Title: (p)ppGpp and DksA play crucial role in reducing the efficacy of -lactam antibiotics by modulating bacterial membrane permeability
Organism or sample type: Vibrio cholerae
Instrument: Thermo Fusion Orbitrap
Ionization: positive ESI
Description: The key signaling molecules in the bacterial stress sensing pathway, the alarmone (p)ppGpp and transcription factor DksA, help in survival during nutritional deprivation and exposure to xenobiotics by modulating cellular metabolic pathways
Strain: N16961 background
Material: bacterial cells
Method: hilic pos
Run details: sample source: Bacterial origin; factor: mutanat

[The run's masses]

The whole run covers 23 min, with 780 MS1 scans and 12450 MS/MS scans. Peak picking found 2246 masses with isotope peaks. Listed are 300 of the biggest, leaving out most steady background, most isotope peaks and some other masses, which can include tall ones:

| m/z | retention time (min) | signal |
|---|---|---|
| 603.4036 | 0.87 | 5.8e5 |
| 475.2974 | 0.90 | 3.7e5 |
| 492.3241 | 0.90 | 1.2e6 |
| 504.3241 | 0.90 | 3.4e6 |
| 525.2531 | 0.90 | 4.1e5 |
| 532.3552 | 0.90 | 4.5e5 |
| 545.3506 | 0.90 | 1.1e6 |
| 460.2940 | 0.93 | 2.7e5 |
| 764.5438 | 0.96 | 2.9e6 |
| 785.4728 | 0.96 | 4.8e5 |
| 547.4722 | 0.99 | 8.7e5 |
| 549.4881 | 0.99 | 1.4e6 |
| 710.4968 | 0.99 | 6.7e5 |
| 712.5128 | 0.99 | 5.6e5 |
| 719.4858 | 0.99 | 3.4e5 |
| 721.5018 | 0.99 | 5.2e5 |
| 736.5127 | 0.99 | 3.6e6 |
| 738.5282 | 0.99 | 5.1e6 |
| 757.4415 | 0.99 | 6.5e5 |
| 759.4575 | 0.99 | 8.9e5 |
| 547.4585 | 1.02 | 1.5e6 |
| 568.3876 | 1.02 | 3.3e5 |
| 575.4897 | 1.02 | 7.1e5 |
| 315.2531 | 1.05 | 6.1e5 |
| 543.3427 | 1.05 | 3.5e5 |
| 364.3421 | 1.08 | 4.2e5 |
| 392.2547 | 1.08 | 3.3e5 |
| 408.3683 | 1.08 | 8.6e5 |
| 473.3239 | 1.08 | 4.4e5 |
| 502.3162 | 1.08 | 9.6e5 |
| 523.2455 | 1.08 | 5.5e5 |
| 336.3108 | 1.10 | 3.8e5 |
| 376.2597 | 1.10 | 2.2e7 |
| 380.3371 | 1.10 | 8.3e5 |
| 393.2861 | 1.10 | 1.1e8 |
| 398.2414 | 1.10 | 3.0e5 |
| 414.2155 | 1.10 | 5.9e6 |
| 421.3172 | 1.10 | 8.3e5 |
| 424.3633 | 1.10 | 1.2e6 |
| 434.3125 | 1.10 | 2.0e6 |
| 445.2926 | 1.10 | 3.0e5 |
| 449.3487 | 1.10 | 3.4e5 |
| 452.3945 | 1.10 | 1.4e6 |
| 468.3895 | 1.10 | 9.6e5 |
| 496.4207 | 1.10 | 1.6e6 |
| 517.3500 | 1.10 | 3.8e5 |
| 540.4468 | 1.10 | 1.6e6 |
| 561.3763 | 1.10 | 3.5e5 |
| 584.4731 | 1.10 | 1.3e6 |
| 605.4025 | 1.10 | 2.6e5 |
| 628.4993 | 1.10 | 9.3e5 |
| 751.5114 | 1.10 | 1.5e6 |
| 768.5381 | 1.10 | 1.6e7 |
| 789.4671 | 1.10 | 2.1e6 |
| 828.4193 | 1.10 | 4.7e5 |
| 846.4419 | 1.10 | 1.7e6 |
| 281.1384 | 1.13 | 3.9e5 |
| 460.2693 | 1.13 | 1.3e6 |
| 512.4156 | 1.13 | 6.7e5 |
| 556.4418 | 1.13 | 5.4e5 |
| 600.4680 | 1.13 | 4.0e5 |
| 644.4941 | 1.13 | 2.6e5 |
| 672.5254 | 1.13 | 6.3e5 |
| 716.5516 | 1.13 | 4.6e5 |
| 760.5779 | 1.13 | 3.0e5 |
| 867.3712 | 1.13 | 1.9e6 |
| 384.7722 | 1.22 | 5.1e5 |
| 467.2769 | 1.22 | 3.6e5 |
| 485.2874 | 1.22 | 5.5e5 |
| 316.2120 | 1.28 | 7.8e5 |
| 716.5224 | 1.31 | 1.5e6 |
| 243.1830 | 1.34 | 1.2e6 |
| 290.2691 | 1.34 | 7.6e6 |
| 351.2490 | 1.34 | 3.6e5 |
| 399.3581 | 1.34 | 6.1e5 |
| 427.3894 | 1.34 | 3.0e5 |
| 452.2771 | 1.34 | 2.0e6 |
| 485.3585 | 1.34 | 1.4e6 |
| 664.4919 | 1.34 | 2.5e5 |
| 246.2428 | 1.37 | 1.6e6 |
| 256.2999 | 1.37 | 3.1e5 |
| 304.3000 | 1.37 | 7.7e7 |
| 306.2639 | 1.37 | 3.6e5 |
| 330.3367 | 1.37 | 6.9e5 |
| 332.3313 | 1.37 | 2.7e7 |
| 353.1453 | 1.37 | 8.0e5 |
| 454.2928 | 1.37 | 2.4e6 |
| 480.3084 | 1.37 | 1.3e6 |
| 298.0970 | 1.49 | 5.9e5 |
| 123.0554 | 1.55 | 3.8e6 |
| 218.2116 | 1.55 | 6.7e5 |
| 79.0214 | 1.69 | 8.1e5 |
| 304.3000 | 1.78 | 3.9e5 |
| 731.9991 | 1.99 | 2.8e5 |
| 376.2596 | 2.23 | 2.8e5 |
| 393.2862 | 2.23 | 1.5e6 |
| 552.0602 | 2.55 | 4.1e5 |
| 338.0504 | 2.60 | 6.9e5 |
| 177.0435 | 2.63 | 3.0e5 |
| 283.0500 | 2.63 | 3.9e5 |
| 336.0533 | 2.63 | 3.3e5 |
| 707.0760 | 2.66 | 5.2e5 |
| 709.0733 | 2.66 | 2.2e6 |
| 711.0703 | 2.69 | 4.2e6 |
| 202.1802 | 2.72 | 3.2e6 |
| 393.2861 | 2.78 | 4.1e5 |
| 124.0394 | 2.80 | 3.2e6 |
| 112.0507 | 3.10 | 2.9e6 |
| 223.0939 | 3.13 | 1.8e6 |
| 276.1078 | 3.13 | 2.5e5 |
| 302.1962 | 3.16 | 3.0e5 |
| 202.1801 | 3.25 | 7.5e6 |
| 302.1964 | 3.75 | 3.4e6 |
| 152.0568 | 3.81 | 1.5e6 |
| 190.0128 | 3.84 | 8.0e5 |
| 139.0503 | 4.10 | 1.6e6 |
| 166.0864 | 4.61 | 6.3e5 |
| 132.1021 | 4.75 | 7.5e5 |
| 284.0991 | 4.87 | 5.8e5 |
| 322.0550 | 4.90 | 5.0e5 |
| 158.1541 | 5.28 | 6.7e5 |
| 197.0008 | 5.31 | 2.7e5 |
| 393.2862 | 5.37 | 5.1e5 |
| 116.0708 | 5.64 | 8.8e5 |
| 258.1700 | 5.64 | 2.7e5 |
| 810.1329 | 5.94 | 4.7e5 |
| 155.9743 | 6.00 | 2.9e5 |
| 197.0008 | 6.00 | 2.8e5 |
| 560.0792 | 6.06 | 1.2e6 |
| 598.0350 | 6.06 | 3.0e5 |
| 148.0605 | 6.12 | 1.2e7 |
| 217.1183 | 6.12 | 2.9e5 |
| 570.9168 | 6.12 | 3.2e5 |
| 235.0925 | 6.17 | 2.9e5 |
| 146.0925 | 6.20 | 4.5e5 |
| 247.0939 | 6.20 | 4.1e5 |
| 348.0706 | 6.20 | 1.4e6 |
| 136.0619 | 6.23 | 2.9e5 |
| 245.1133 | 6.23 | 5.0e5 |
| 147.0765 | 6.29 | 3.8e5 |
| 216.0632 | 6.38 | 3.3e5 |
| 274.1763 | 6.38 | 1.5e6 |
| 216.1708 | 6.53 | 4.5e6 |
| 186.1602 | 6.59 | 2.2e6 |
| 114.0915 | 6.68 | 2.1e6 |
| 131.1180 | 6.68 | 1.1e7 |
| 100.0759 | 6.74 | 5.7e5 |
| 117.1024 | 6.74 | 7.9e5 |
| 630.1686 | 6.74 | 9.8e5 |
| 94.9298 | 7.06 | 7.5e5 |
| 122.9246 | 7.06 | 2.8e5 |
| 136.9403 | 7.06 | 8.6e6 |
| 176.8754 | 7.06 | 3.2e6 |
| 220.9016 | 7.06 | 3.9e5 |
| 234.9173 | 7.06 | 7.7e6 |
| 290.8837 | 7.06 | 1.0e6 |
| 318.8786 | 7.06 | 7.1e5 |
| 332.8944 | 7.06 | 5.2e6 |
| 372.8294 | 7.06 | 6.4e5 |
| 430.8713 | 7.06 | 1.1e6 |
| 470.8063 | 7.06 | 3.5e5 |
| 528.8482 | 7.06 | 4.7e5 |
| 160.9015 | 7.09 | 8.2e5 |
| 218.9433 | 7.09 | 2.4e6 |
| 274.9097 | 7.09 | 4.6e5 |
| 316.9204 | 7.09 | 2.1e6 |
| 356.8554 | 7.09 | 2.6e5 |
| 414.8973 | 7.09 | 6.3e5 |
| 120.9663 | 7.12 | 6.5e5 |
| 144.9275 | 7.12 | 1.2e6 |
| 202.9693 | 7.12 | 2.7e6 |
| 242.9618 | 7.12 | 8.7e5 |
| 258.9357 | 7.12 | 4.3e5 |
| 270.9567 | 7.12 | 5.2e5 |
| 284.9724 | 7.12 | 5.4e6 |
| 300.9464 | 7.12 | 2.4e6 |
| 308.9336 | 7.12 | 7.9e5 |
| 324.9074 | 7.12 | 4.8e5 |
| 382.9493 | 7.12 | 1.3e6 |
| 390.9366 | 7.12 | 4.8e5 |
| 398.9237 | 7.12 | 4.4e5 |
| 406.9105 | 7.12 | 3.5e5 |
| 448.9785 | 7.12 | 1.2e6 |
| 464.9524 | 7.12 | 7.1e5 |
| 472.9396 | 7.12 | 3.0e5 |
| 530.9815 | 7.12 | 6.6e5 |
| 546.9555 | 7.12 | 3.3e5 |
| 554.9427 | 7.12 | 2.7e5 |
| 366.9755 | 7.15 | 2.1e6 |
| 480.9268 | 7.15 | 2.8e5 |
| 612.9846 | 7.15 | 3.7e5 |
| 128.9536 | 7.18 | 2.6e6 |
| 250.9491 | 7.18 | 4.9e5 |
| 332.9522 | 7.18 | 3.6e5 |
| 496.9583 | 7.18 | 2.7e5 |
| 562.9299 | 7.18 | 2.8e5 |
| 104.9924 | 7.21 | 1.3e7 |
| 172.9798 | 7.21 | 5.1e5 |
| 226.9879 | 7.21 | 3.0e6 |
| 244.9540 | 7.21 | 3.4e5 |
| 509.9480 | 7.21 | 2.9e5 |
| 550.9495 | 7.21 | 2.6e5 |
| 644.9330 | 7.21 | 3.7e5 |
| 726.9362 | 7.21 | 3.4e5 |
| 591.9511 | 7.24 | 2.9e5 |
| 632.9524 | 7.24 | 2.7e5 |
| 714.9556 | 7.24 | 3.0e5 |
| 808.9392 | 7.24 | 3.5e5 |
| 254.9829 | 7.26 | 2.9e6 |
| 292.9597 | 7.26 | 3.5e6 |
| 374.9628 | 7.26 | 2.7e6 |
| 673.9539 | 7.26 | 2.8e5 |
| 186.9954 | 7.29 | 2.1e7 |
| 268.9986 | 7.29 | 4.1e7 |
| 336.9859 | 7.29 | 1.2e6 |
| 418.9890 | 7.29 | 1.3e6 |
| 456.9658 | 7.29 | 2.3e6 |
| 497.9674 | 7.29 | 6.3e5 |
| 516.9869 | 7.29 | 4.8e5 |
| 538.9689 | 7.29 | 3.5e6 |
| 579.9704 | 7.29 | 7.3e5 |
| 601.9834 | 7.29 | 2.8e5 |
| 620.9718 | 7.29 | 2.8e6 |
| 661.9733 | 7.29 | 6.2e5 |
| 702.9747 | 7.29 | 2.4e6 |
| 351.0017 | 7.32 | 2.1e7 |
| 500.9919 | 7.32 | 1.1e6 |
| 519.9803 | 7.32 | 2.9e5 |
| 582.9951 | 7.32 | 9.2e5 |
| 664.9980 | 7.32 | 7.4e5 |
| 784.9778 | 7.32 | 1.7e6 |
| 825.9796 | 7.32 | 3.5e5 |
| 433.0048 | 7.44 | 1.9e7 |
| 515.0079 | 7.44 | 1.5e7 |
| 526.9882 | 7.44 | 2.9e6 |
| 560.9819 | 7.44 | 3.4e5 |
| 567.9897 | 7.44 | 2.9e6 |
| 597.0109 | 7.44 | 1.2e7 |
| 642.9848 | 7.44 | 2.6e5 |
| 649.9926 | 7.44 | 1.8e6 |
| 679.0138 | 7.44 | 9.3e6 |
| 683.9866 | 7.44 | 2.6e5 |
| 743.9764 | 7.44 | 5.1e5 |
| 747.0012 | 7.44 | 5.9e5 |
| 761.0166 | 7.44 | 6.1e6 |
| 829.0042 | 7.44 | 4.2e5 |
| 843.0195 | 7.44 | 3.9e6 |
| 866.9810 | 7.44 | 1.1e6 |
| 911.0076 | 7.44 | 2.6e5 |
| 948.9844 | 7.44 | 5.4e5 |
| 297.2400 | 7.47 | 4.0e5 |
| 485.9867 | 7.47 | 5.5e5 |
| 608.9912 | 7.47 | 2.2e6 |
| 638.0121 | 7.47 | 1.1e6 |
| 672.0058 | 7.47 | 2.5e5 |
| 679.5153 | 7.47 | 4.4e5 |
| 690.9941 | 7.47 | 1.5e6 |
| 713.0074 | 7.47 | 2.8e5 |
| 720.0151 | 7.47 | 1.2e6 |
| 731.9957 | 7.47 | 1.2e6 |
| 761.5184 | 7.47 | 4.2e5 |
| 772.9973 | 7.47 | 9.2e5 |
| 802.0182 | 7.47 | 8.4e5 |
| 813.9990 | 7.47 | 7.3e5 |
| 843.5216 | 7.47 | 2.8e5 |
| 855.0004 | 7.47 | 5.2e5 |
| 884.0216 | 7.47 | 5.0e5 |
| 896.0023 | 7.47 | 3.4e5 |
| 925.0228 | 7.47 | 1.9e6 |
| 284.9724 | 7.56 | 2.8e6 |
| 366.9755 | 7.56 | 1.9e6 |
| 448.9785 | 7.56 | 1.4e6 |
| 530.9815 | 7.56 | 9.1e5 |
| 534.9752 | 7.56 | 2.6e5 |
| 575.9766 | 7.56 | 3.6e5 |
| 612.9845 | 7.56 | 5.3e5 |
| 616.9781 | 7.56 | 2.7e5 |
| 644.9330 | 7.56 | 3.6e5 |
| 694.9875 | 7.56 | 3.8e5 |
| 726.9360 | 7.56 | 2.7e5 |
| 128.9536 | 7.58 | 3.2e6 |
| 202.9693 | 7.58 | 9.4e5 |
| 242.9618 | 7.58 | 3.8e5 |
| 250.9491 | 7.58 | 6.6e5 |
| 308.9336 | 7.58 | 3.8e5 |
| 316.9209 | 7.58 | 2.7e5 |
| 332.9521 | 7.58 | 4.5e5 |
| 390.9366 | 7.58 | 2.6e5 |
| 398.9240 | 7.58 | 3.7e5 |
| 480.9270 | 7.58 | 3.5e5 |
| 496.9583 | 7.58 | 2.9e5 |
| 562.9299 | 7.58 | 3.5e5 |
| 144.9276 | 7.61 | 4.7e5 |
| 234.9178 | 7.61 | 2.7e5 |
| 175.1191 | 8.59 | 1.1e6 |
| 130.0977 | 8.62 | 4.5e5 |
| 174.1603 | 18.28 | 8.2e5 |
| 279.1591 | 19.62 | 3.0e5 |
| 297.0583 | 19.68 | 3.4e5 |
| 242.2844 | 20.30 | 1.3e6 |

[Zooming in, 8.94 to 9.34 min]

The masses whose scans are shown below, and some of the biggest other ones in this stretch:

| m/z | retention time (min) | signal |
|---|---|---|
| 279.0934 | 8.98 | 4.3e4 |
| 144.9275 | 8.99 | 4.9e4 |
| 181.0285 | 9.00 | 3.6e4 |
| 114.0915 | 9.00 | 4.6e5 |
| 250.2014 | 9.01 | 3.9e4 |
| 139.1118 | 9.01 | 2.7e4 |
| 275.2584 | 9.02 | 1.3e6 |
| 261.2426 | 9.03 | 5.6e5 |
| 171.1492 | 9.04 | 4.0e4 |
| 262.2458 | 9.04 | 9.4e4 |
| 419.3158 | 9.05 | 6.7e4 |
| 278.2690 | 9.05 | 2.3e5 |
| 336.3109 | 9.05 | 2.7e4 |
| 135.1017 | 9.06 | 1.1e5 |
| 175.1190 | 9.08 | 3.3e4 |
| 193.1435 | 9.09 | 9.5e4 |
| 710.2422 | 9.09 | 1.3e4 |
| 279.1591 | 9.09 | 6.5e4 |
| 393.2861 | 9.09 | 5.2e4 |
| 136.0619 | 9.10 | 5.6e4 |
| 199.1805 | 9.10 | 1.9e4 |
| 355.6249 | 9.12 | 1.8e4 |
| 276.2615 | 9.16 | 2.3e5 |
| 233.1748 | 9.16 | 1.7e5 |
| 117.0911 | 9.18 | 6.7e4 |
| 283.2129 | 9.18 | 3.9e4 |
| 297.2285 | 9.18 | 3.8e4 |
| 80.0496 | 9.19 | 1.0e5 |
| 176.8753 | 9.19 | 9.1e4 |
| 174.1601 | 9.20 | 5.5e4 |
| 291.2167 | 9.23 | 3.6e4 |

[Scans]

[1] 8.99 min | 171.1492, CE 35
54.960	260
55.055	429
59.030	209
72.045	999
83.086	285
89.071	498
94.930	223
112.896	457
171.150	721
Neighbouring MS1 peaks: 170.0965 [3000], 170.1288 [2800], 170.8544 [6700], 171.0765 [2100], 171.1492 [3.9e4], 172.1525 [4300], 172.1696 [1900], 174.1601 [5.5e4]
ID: Tentatively 3-Cyclohexyl-1,1-dimethylurea, CN(C)C(=O)NC1CCCCC1 (C9H18N2O, [M+H]+). (p = 0.60).
Peak assignments:
- 55.055 C4H7+
- 72.045 C3H6NO+
- 83.086 C6H11+
- 89.071 C3H9N2O+
- 171.150 C9H19N2O+ (precursor)
Candidates for C9H18N2O [M+H]+, with the chance of each:
- 3-Cyclohexyl-1,1-dimethylurea, CN(C)C(=O)NC1CCCCC1 60%
- N,N,4,4,6-pentamethyl-5,6-dihydro-1,3-oxazin-2-amine, CC1CC(C)(C)N=C(N(C)C)O1 5%
- something else 35%

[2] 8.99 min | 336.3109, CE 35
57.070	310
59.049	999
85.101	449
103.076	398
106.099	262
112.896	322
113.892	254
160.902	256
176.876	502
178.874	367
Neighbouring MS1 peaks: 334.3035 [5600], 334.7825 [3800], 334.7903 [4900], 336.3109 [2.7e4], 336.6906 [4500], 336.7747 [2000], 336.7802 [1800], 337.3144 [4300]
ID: Best ion formula, uncertain: C18H42NO4+. A better scan would help confirm this. Some main peaks are unassigned, so the spectrum may be mixed.

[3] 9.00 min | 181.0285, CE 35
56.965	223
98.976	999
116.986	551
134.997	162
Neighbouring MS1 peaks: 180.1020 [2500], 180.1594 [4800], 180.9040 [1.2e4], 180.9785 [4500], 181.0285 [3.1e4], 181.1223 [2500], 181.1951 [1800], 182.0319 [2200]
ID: Reads as inorganic or metal-containing ion. (p = 0.80)

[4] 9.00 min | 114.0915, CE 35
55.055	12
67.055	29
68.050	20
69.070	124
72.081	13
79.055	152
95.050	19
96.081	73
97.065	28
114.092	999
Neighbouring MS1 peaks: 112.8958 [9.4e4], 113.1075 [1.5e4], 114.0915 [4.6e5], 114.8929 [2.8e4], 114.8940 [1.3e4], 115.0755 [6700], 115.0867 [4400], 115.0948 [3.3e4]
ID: The ion is C6H12NO+. (p = 1.00).
Peak assignments:
- 55.055 C4H7+
- 67.055 C5H7+
- 68.050 C4H6N+
- 69.070 C5H9+
- 72.081 C4H10N+
- 79.055 C6H7+
- 96.081 C6H10N+
- 97.065 C6H9O+
- 114.092 C6H12NO+ (precursor)

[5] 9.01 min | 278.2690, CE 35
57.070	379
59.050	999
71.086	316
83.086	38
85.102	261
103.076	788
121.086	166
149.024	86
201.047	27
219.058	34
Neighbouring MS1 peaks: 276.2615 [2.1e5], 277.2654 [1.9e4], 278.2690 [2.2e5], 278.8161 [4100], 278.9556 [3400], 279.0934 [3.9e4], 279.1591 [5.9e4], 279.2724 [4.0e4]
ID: Tentatively 1-[2-(2-methoxyethoxy)ethoxy]decane, CCCCCCCCCCOCCOCCOC or a related isomer (C15H32O3, [M+NH4]+). (p = 0.52).
Peak assignments:
- 57.070 C4H9+
- 59.050 C3H7O+
- 71.086 C5H11+
- 85.102 C6H13+
- 103.076 C5H11O2+
- 121.086 C5H13O3+

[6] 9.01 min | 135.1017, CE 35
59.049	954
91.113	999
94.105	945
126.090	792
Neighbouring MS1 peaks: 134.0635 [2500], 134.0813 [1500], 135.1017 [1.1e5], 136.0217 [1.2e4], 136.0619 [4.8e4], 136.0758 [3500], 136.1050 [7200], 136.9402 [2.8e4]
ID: C6H15O3+; most likely C6H14O3 as [M+H]+. No structure assigned.

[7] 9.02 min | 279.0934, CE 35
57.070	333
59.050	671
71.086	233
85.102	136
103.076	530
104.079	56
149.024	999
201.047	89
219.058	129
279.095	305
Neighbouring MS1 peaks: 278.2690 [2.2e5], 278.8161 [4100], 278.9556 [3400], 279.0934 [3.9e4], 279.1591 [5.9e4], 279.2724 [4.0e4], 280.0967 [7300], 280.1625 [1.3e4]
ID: Best ion formula, uncertain: C18H16OP+. The spectrum may be mixed.

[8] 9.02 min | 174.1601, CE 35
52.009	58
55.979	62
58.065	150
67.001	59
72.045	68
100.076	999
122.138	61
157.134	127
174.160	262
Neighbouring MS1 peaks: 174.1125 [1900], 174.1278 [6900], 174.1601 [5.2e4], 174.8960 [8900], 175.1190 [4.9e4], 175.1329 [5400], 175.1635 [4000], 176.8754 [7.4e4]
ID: Tentatively N-[3-(3-aminopropylamino)propyl]acetamide, CC(=O)NCCCNCCCN (C8H19N3O, [M+H]+). (p = 0.51).
Peak assignments:
- 58.065 C3H8N+
- 72.045 C3H6NO+
- 100.076 C5H10NO+
- 157.134 C8H17N2O+
- 174.160 C8H20N3O+ (precursor)
Candidates for C8H19N3O [M+H]+, with the chance of each:
- N-[3-(3-aminopropylamino)propyl]acetamide, CC(=O)NCCCNCCCN 51%
- something else 49%

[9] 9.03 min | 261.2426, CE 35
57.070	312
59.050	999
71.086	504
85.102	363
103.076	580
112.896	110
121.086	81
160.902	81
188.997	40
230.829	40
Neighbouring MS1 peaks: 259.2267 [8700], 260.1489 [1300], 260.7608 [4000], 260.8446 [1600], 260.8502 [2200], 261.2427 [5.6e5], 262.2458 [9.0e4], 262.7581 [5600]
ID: C15H33O3+; most likely C15H32O3 as [M+H]+. No structure assigned. (p = 0.97).
Peak assignments:
- 57.070 C4H9+
- 59.050 C3H7O+
- 71.086 C5H11+
- 85.102 C6H13+
- 103.076 C5H11O2+
- 121.086 C5H13O3+
Candidates for C15H32O3 [M+H]+, with the chance of each:
- 1-[2-(2-methoxyethoxy)ethoxy]decane, CCCCCCCCCCOCCOCCOC 45%
- something else 55%

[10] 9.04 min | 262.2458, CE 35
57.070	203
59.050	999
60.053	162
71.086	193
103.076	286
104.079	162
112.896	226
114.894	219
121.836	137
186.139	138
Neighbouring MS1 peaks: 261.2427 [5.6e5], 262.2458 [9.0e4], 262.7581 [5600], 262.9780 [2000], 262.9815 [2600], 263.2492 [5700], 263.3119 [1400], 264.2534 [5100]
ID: C15H33O3+; most likely C15H32O3 as [M+H]+. No structure assigned. What was isolated is the M+1 isotope of that ion. (p = 0.90)

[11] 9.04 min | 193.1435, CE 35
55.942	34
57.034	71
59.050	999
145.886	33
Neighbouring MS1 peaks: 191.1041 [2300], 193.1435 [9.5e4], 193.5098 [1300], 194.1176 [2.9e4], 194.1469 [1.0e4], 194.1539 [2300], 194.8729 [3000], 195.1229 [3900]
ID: The ion is C9H21O4+. (p = 0.94).
Peak assignments:
- 57.034 C3H5O+
- 59.050 C3H7O+

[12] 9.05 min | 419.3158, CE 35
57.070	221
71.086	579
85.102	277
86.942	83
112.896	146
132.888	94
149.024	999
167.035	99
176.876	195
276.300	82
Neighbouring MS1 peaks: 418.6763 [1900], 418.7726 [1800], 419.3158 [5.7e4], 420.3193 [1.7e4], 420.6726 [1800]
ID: Candidate ion formulas, none certain: C26H43O4+ 0.80. Under C26H43O4+: assigned ions: 167.035 C8H7O4+, 149.024 C8H5O3+, 85.102 C6H13+, 71.086 C5H11+, 57.070 C4H9+. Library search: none.

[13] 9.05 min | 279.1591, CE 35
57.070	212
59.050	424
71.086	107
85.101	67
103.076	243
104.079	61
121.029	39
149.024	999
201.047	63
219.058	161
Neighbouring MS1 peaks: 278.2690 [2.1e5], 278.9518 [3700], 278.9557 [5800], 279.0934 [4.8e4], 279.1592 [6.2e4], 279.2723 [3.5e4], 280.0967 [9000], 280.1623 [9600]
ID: The ion is C16H23O4+. (p = 1.00). Likely class: Benzene and substituted derivatives.
Peak assignments:
- 57.070 C4H9+
- 59.050 C3H7O+
- 71.086 C5H11+
- 85.101 C6H13+
- 103.076 C5H11O2+
- 149.024 C8H5O3+
Candidates for C16H22O4 [M+H]+, with the chance of each:
- Diisobutyl phthalate, CC(C)COC(=O)c1ccccc1C(=O)OCC(C)C 16%
- Octyl hydrogen phthalate, CCCCCCCCOC(=O)c1ccccc1C(=O)O 7%
- Dibutyl phthalate, CCCCOC(=O)c1ccccc1C(=O)OCCCC 5%
- something else 72%

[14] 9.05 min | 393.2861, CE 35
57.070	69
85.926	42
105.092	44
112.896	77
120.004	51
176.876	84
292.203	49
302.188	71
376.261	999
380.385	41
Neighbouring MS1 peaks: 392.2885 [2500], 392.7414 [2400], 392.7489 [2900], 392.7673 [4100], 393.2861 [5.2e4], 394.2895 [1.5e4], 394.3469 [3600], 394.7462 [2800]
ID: Tentatively CC(C)(C)C(=O)Nc1cc(NC(=O)C(C)(C)C)cc(NC(=O)C(C)(C)C)c1 or a related isomer (C21H33N3O3, [M+NH4]+). (p = 0.51).
Peak assignments:
- 57.070 C4H9+
- 105.092 C5H13O2+
- 292.203 C16H26N3O2+
- 376.261 C21H34N3O3+
Candidates for C21H33N3O3 [M+NH4]+, with the chance of each:
- CC(C)(C)C(=O)Nc1cc(NC(=O)C(C)(C)C)cc(NC(=O)C(C)(C)C)c1 42%
- something else 58%

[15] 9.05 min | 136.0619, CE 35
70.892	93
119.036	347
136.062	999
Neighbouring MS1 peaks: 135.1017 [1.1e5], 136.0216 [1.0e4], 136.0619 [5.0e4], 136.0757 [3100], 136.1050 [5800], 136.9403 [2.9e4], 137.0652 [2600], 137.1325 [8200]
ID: The ion is C5H6N5+. A better scan would help confirm this. (p = 0.98).
Peak assignments:
- 119.036 C5H3N4+
- 136.062 C5H6N5+ (precursor)

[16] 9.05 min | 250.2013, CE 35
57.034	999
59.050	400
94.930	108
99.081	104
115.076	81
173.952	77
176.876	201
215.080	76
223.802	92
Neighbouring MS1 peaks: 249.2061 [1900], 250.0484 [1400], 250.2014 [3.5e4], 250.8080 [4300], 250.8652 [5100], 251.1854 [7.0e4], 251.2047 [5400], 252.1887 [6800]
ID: Best ion formula, uncertain: C12H28NO4+. (p = 0.67).
Peak assignments:
- 57.034 C3H5O+
- 59.050 C3H7O+
- 99.081 C6H11O+
- 115.076 C6H11O2+
Candidates for C12H24O4 [M+NH4]+, with the chance of each:
- C=CCOCC(C)OCC(C)OCC(C)O 31%
- 2-[2-(2-prop-2-enoxypropoxy)propoxy]propan-1-ol, C=CCOC(C)COC(C)COC(C)CO 5%
- something else 64%

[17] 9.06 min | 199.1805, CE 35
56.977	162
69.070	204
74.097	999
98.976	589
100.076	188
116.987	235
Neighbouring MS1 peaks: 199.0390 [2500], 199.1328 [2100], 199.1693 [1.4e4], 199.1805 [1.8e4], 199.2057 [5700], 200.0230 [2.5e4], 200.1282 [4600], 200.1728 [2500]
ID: C11H23N2O+; most likely C11H22N2O as [M+H]+. No structure assigned. (p = 0.78) The spectrum may be mixed.
Peak assignments:
- 69.070 C5H9+
- 74.097 C4H12N+
- 100.076 C5H10NO+
Candidates for C11H22N2O [M+H]+, with the chance of each:
- 3-cyclohexyl-1,1-diethylurea, CCN(CC)C(=O)NC1CCCCC1 30%
- something else 70%

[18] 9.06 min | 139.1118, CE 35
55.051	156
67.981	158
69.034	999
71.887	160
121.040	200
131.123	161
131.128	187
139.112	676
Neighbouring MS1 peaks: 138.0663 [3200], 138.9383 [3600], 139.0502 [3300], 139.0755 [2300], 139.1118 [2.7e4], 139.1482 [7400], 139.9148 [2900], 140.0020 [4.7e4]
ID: The ion is C9H15O+. A better scan would help confirm this.

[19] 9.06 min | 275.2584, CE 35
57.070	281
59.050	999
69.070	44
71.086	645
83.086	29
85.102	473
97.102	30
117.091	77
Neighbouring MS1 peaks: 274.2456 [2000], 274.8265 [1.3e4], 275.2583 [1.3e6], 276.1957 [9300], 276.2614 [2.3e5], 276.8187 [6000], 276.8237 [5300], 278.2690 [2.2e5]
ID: C16H35O3+; most likely C16H34O3 as [M+H]+. No structure assigned. (p = 0.99).
Peak assignments:
- 57.070 C4H9+
- 59.050 C3H7O+
- 69.070 C5H9+
- 71.086 C5H11+
- 85.102 C6H13+
- 117.091 C6H13O2+
Candidates for C16H34O3 [M+H]+, with the chance of each:
- 1-(1-decoxypropan-2-yloxy)propan-2-ol, CCCCCCCCCCOCC(C)OCC(C)O 11%
- CC(C)CCCC(C)CCOCC(C)OCC(C)O (in silico) 8%
- something else 81%

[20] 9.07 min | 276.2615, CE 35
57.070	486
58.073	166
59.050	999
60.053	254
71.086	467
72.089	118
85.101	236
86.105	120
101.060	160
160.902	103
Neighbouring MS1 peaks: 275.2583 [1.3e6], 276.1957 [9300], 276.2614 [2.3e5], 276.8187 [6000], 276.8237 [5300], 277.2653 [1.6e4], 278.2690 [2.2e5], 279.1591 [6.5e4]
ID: C16H35O3+; most likely C16H34O3 as [M+H]+. No structure assigned. What was isolated is the M+1 isotope of that ion. (p = 0.92)

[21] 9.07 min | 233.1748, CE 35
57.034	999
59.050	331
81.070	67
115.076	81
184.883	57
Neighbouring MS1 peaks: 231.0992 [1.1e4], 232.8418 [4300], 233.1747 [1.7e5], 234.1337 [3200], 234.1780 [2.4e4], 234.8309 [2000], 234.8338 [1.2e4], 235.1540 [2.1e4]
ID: C12H25O4+; most likely C12H24O4 as [M+H]+. No structure assigned. (p = 0.92).
Peak assignments:
- 57.034 C3H5O+
- 59.050 C3H7O+
- 81.070 C6H9+
- 115.076 C6H11O2+

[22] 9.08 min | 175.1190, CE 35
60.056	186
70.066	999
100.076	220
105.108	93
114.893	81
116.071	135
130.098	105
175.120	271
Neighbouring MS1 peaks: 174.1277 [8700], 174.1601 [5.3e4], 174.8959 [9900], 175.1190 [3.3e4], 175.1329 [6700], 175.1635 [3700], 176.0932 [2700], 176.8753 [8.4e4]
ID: Tentatively Arginine, NC(N)=NCCCC(N)C(=O)O (C6H14N4O2, [M+H]+). (p = 0.66).
Peak assignments:
- 70.066 C4H8N+
- 100.076 C5H10NO+
- 116.071 C5H10NO2+
- 130.098 C5H12N3O+
- 175.120 C6H15N4O2+ (precursor)
Candidates for C6H14N4O2 [M+H]+, with the chance of each:
- Arginine, NC(N)=NCCCC(N)C(=O)O 66%
- something else 34%

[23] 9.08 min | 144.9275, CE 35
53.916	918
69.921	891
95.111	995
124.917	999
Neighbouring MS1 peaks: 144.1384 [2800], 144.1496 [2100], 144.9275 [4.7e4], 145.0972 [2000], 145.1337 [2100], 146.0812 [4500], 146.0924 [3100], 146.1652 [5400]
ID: Reads as inorganic or metal-containing ion. (p = 0.65)

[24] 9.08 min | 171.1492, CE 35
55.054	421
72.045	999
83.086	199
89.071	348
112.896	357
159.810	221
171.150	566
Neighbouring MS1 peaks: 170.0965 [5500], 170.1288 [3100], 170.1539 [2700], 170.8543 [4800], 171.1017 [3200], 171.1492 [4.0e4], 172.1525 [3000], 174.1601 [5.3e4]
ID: Tentatively 3-Cyclohexyl-1,1-dimethylurea, CN(C)C(=O)NC1CCCCC1 (C9H18N2O, [M+H]+). (p = 0.59).
Peak assignments:
- 55.054 C4H7+
- 72.045 C3H6NO+
- 83.086 C6H11+
- 89.071 C3H9N2O+
- 171.150 C9H19N2O+ (precursor)
Candidates for C9H18N2O [M+H]+, with the chance of each:
- 3-Cyclohexyl-1,1-dimethylurea, CN(C)C(=O)NC1CCCCC1 59%
- N,N,4,4,6-pentamethyl-5,6-dihydro-1,3-oxazin-2-amine, CC1CC(C)(C)N=C(N(C)C)O1 5%
- something else 36%

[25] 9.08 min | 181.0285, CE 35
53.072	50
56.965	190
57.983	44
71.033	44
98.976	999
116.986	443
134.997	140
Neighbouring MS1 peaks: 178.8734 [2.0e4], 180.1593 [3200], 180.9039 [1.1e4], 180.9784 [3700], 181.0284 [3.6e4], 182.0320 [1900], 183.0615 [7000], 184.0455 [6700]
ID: Reads as inorganic or metal-containing ion. (p = 0.80)

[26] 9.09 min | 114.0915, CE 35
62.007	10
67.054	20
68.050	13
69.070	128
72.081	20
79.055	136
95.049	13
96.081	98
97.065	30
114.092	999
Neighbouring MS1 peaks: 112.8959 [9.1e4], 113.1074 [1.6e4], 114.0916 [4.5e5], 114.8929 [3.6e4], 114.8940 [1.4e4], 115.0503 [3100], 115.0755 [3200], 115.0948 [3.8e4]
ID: C6H12NO+; most likely C6H11NO as [M+H]+. No structure assigned. (p = 0.89).
Peak assignments:
- 67.054 C5H7+
- 68.050 C4H6N+
- 69.070 C5H9+
- 72.081 C4H10N+
- 79.055 C6H7+
- 96.081 C6H10N+
- 97.065 C6H9O+
- 114.092 C6H12NO+ (precursor)
Candidates for C6H11NO [M+H]+, with the chance of each:
- Caprolactam, OC1=NCCCCC1 36%
- something else 64%

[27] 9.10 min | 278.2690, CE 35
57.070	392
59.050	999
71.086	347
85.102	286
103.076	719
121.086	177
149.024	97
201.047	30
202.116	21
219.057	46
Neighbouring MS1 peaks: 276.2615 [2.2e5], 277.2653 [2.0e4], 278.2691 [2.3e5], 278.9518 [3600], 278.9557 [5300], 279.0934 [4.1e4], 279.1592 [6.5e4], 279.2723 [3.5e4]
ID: Tentatively 1-[2-(2-methoxyethoxy)ethoxy]decane, CCCCCCCCCCOCCOCCOC or a related isomer (C15H32O3, [M+NH4]+). (p = 0.52).
Peak assignments:
- 57.070 C4H9+
- 59.050 C3H7O+
- 71.086 C5H11+
- 85.102 C6H13+
- 103.076 C5H11O2+
- 121.086 C5H13O3+

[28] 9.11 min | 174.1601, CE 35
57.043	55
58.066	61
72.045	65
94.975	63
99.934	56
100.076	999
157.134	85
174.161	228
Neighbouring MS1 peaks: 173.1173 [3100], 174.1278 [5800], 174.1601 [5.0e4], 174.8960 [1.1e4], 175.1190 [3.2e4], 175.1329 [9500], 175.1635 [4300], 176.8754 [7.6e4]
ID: Tentatively N-[3-(3-aminopropylamino)propyl]acetamide, CC(=O)NCCCNCCCN (C8H19N3O, [M+H]+). (p = 0.51).
Peak assignments:
- 58.066 C3H8N+
- 72.045 C3H6NO+
- 100.076 C5H10NO+
- 157.134 C8H17N2O+
- 174.161 C8H20N3O+ (precursor)
Candidates for C8H19N3O [M+H]+, with the chance of each:
- N-[3-(3-aminopropylamino)propyl]acetamide, CC(=O)NCCCNCCCN 51%
- something else 49%

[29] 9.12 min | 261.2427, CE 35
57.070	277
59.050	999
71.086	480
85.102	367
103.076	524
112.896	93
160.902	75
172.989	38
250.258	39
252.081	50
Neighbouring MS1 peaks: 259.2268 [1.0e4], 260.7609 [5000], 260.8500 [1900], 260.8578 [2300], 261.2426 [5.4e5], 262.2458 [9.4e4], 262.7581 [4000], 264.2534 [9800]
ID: C15H33O3+; most likely C15H32O3 as [M+H]+. No structure assigned. (p = 0.97). Likely class: Organooxygen compounds.
Peak assignments:
- 57.070 C4H9+
- 59.050 C3H7O+
- 71.086 C5H11+
- 85.102 C6H13+
- 103.076 C5H11O2+
Candidates for C15H32O3 [M+H]+, with the chance of each:
- 1-[2-(2-methoxyethoxy)ethoxy]decane, CCCCCCCCCCOCCOCCOC 45%
- something else 55%

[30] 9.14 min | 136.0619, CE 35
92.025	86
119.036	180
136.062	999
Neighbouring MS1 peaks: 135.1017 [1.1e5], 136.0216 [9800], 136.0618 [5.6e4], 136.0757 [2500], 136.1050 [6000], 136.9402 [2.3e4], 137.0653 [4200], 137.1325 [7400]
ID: The ion is C5H6N5+. (p = 1.00).
Peak assignments:
- 92.025 C4H2N3+
- 119.036 C5H3N4+
- 136.062 C5H6N5+ (precursor)

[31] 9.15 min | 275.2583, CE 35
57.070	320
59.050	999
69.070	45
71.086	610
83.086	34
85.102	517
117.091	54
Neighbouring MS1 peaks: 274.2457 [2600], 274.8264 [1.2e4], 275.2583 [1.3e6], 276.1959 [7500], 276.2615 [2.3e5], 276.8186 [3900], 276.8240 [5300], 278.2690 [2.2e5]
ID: C16H35O3+; most likely C16H34O3 as [M+H]+. No structure assigned. (p = 0.99).
Peak assignments:
- 57.070 C4H9+
- 59.050 C3H7O+
- 69.070 C5H9+
- 71.086 C5H11+
- 85.102 C6H13+
- 117.091 C6H13O2+
Candidates for C16H34O3 [M+H]+, with the chance of each:
- 1-(1-decoxypropan-2-yloxy)propan-2-ol, CCCCCCCCCCOCC(C)OCC(C)O 11%
- CC(C)CCCC(C)CCOCC(C)OCC(C)O (in silico) 8%
- something else 81%

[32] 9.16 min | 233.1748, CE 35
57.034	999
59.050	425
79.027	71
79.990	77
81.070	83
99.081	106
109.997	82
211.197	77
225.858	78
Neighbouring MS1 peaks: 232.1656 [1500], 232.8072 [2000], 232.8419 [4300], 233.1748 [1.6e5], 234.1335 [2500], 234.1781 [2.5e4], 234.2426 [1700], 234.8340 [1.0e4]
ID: The ion is C12H25O4+. (p = 0.98).
Peak assignments:
- 57.034 C3H5O+
- 59.050 C3H7O+
- 81.070 C6H9+
- 99.081 C6H11O+
Candidates, with the chance of each:
- C=CCOCC(C)OCC(C)OCC(C)O as [M+H]+ 5%
- Tetrapropylene glycol, CC(O)COC(C)COC(C)COC(C)CO as [M+H-H2O]+ 5%
- something else 90%

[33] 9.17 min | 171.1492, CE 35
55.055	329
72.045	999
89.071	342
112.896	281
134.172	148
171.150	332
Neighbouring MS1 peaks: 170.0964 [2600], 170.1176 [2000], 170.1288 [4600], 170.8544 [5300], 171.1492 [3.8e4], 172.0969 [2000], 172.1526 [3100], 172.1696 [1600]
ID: C9H19N2O+; most likely C9H18N2O as [M+H]+. No structure assigned. (p = 0.95).
Peak assignments:
- 55.055 C4H7+
- 72.045 C3H6NO+
- 89.071 C3H9N2O+
- 171.150 C9H19N2O+ (precursor)
Candidates for C9H18N2O [M+H]+, with the chance of each:
- 3-Cyclohexyl-1,1-dimethylurea, CN(C)C(=O)NC1CCCCC1 25%
- something else 75%

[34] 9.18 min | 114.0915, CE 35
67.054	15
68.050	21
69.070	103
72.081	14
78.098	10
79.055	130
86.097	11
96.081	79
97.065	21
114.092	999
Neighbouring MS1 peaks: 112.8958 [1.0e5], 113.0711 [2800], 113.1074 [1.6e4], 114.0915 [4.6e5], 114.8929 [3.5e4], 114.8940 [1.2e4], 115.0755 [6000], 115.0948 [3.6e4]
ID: C6H12NO+; most likely C6H11NO as [M+H]+. No structure assigned. (p = 0.89).
Peak assignments:
- 67.054 C5H7+
- 68.050 C4H6N+
- 69.070 C5H9+
- 72.081 C4H10N+
- 79.055 C6H7+
- 86.097 C5H12N+
- 96.081 C6H10N+
- 97.065 C6H9O+
- 114.092 C6H12NO+ (precursor)
Candidates for C6H11NO [M+H]+, with the chance of each:
- Caprolactam, OC1=NCCCCC1 35%
- something else 65%

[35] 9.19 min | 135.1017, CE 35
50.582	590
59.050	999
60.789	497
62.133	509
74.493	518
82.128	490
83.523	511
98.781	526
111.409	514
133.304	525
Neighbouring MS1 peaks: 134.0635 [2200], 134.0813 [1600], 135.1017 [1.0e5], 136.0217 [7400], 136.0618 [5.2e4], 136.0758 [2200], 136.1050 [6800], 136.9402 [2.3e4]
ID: The ion is C6H15O3+. A better scan would help confirm this. Some main peaks are unassigned, so the spectrum may be mixed.

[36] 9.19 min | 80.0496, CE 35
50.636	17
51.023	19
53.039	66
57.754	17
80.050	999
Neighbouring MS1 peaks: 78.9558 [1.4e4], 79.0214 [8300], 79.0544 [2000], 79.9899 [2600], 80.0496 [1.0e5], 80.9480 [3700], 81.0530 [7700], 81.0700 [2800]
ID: The ion is C5H6N+. (p = 0.99).
Peak assignments:
- 51.023 C4H3+
- 53.039 C4H5+
- 80.050 C5H6N+ (precursor)

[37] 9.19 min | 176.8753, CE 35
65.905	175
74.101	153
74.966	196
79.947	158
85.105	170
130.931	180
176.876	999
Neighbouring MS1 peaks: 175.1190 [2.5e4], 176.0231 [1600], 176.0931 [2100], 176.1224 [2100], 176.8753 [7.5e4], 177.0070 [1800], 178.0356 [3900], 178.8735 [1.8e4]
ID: Reads as inorganic or metal-containing ion. (p = 0.65)

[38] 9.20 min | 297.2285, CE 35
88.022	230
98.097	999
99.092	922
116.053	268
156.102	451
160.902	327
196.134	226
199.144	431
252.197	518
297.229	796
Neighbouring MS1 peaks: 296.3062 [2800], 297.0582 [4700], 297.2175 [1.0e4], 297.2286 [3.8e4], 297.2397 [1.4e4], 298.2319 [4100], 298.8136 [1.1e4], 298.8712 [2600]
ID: Candidate ion formulas, none certain: C15H29N4O2+ 0.44. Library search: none.

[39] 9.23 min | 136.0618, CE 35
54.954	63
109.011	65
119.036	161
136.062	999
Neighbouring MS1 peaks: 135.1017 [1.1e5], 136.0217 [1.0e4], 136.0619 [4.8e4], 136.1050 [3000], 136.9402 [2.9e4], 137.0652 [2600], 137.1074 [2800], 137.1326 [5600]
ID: The ion is C5H6N5+. (p = 1.00).
Peak assignments:
- 119.036 C5H3N4+
- 136.062 C5H6N5+ (precursor)

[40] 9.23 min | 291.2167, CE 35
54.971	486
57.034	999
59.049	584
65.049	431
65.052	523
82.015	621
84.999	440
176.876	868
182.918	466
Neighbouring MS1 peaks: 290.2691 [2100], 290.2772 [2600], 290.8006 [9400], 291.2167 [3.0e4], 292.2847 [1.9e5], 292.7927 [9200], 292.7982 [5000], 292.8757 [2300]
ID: Best ion formula, uncertain: C15H31O5+. Some main peaks are unassigned, so the spectrum may be mixed.

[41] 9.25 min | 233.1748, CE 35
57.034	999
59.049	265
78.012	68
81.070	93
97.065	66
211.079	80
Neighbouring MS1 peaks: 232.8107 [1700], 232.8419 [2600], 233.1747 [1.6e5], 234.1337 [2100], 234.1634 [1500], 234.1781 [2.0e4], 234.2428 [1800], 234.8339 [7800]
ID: The ion is C12H25O4+. (p = 0.98).
Peak assignments:
- 57.034 C3H5O+
- 59.049 C3H7O+
- 81.070 C6H9+
- 97.065 C6H9O+
Candidates, with the chance of each:
- C=CCOCC(C)OCC(C)OCC(C)O as [M+H]+ 5%
- Tetrapropylene glycol, CC(O)COC(C)COC(C)COC(C)CO as [M+H-H2O]+ 5%
- something else 90%

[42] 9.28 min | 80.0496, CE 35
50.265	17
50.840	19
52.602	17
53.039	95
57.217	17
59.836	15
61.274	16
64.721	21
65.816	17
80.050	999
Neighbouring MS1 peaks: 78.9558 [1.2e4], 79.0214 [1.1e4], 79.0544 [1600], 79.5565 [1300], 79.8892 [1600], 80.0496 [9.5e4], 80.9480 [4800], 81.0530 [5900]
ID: The ion is C5H6N+. A better scan would help confirm this.

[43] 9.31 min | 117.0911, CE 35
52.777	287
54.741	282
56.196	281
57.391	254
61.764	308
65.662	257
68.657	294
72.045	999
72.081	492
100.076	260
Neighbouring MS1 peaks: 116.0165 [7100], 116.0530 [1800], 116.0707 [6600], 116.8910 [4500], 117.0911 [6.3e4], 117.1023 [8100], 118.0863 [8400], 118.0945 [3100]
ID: C6H13O2+; most likely C6H12O2 as [M+H]+. No structure assigned. Some main peaks are unassigned, so the spectrum may be mixed.

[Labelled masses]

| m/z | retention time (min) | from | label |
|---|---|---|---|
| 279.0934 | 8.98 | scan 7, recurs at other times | tentatively C18H16OP+ (the spectrum may be mixed) (perhaps background, or a peak's tail) |
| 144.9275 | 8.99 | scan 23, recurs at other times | probably an inorganic or metal-containing ion (perhaps background, or a peak's tail) |
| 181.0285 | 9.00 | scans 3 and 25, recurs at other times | probably an inorganic or metal-containing ion (perhaps background, or a peak's tail) |
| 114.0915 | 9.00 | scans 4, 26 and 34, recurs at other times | probably C6H11NO [M+H]+ (perhaps background, or a peak's tail) |
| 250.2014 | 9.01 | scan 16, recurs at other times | tentatively C12H28NO4+ (perhaps background, or a peak's tail) |
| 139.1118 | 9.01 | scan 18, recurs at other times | probably C9H15O+ (perhaps background, or a peak's tail) |
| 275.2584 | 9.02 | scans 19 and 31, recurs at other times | probably C16H34O3 [M+H]+ (perhaps background, or a peak's tail) |
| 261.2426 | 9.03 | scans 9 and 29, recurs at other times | probably C15H32O3 [M+H]+ (perhaps background, or a peak's tail) |
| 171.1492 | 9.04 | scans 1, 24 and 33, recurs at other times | tentatively 3-Cyclohexyl-1,1-dimethylurea, C9H18N2O [M+H]+ (perhaps background, or a peak's tail) |
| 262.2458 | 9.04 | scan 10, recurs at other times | perhaps an isotope peak of C15H33O3+ (perhaps background, or a peak's tail) |
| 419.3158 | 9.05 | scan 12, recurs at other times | unassigned (perhaps background, or a peak's tail) |
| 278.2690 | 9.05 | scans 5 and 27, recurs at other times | tentatively 1-[2-(2-methoxyethoxy)ethoxy]decane or an isomer, C15H32O3 [M+NH4]+, usually a lab contaminant (perhaps background, or a peak's tail) |
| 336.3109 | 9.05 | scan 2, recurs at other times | tentatively C18H42NO4+ (the spectrum may be mixed) (perhaps background, or a peak's tail) |
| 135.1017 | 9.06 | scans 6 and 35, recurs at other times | probably C6H14O3 [M+H]+ (perhaps background, or a peak's tail) |
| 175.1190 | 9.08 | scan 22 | tentatively Arginine, C6H14N4O2 [M+H]+ |
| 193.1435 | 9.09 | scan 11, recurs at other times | C9H21O4+ (perhaps background, or a peak's tail) |
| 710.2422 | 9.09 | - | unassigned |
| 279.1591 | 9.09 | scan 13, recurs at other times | C16H23O4+ (perhaps background, or a peak's tail) |
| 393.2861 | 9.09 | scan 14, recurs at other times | tentatively CC(C)(C)C(=O)Nc1cc(NC(=O)C(C)(C)C)cc(NC(=O)C(C)(C)C)c1 or an isomer, C21H33N3O3 [M+NH4]+, usually a lab contaminant (perhaps background, or a peak's tail) |
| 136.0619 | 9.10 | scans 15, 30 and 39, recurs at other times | probably C5H6N5+ (perhaps background, or a peak's tail) |
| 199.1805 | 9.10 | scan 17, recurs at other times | probably C11H22N2O [M+H]+ (the spectrum may be mixed) (perhaps background, or a peak's tail) |
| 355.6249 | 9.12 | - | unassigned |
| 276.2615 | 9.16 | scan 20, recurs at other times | perhaps an isotope peak of C16H35O3+ (perhaps background, or a peak's tail) |
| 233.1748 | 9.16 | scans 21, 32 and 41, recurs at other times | probably C12H24O4 [M+H]+ (perhaps background, or a peak's tail) |
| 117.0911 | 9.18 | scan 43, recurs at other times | probably C6H12O2 [M+H]+ (the spectrum may be mixed) (perhaps background, or a peak's tail) |
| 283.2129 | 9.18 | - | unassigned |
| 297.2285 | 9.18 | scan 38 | unassigned |
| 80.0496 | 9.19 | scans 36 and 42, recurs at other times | C5H6N+ (perhaps background, or a peak's tail) |
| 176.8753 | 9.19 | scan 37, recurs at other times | probably an inorganic or metal-containing ion (perhaps background, or a peak's tail) |
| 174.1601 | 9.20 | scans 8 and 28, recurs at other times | tentatively N-[3-(3-aminopropylamino)propyl]acetamide, C8H19N3O [M+H]+ (perhaps background, or a peak's tail) |
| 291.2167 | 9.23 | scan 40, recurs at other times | tentatively C15H31O5+ (the spectrum may be mixed) (perhaps background, or a peak's tail) |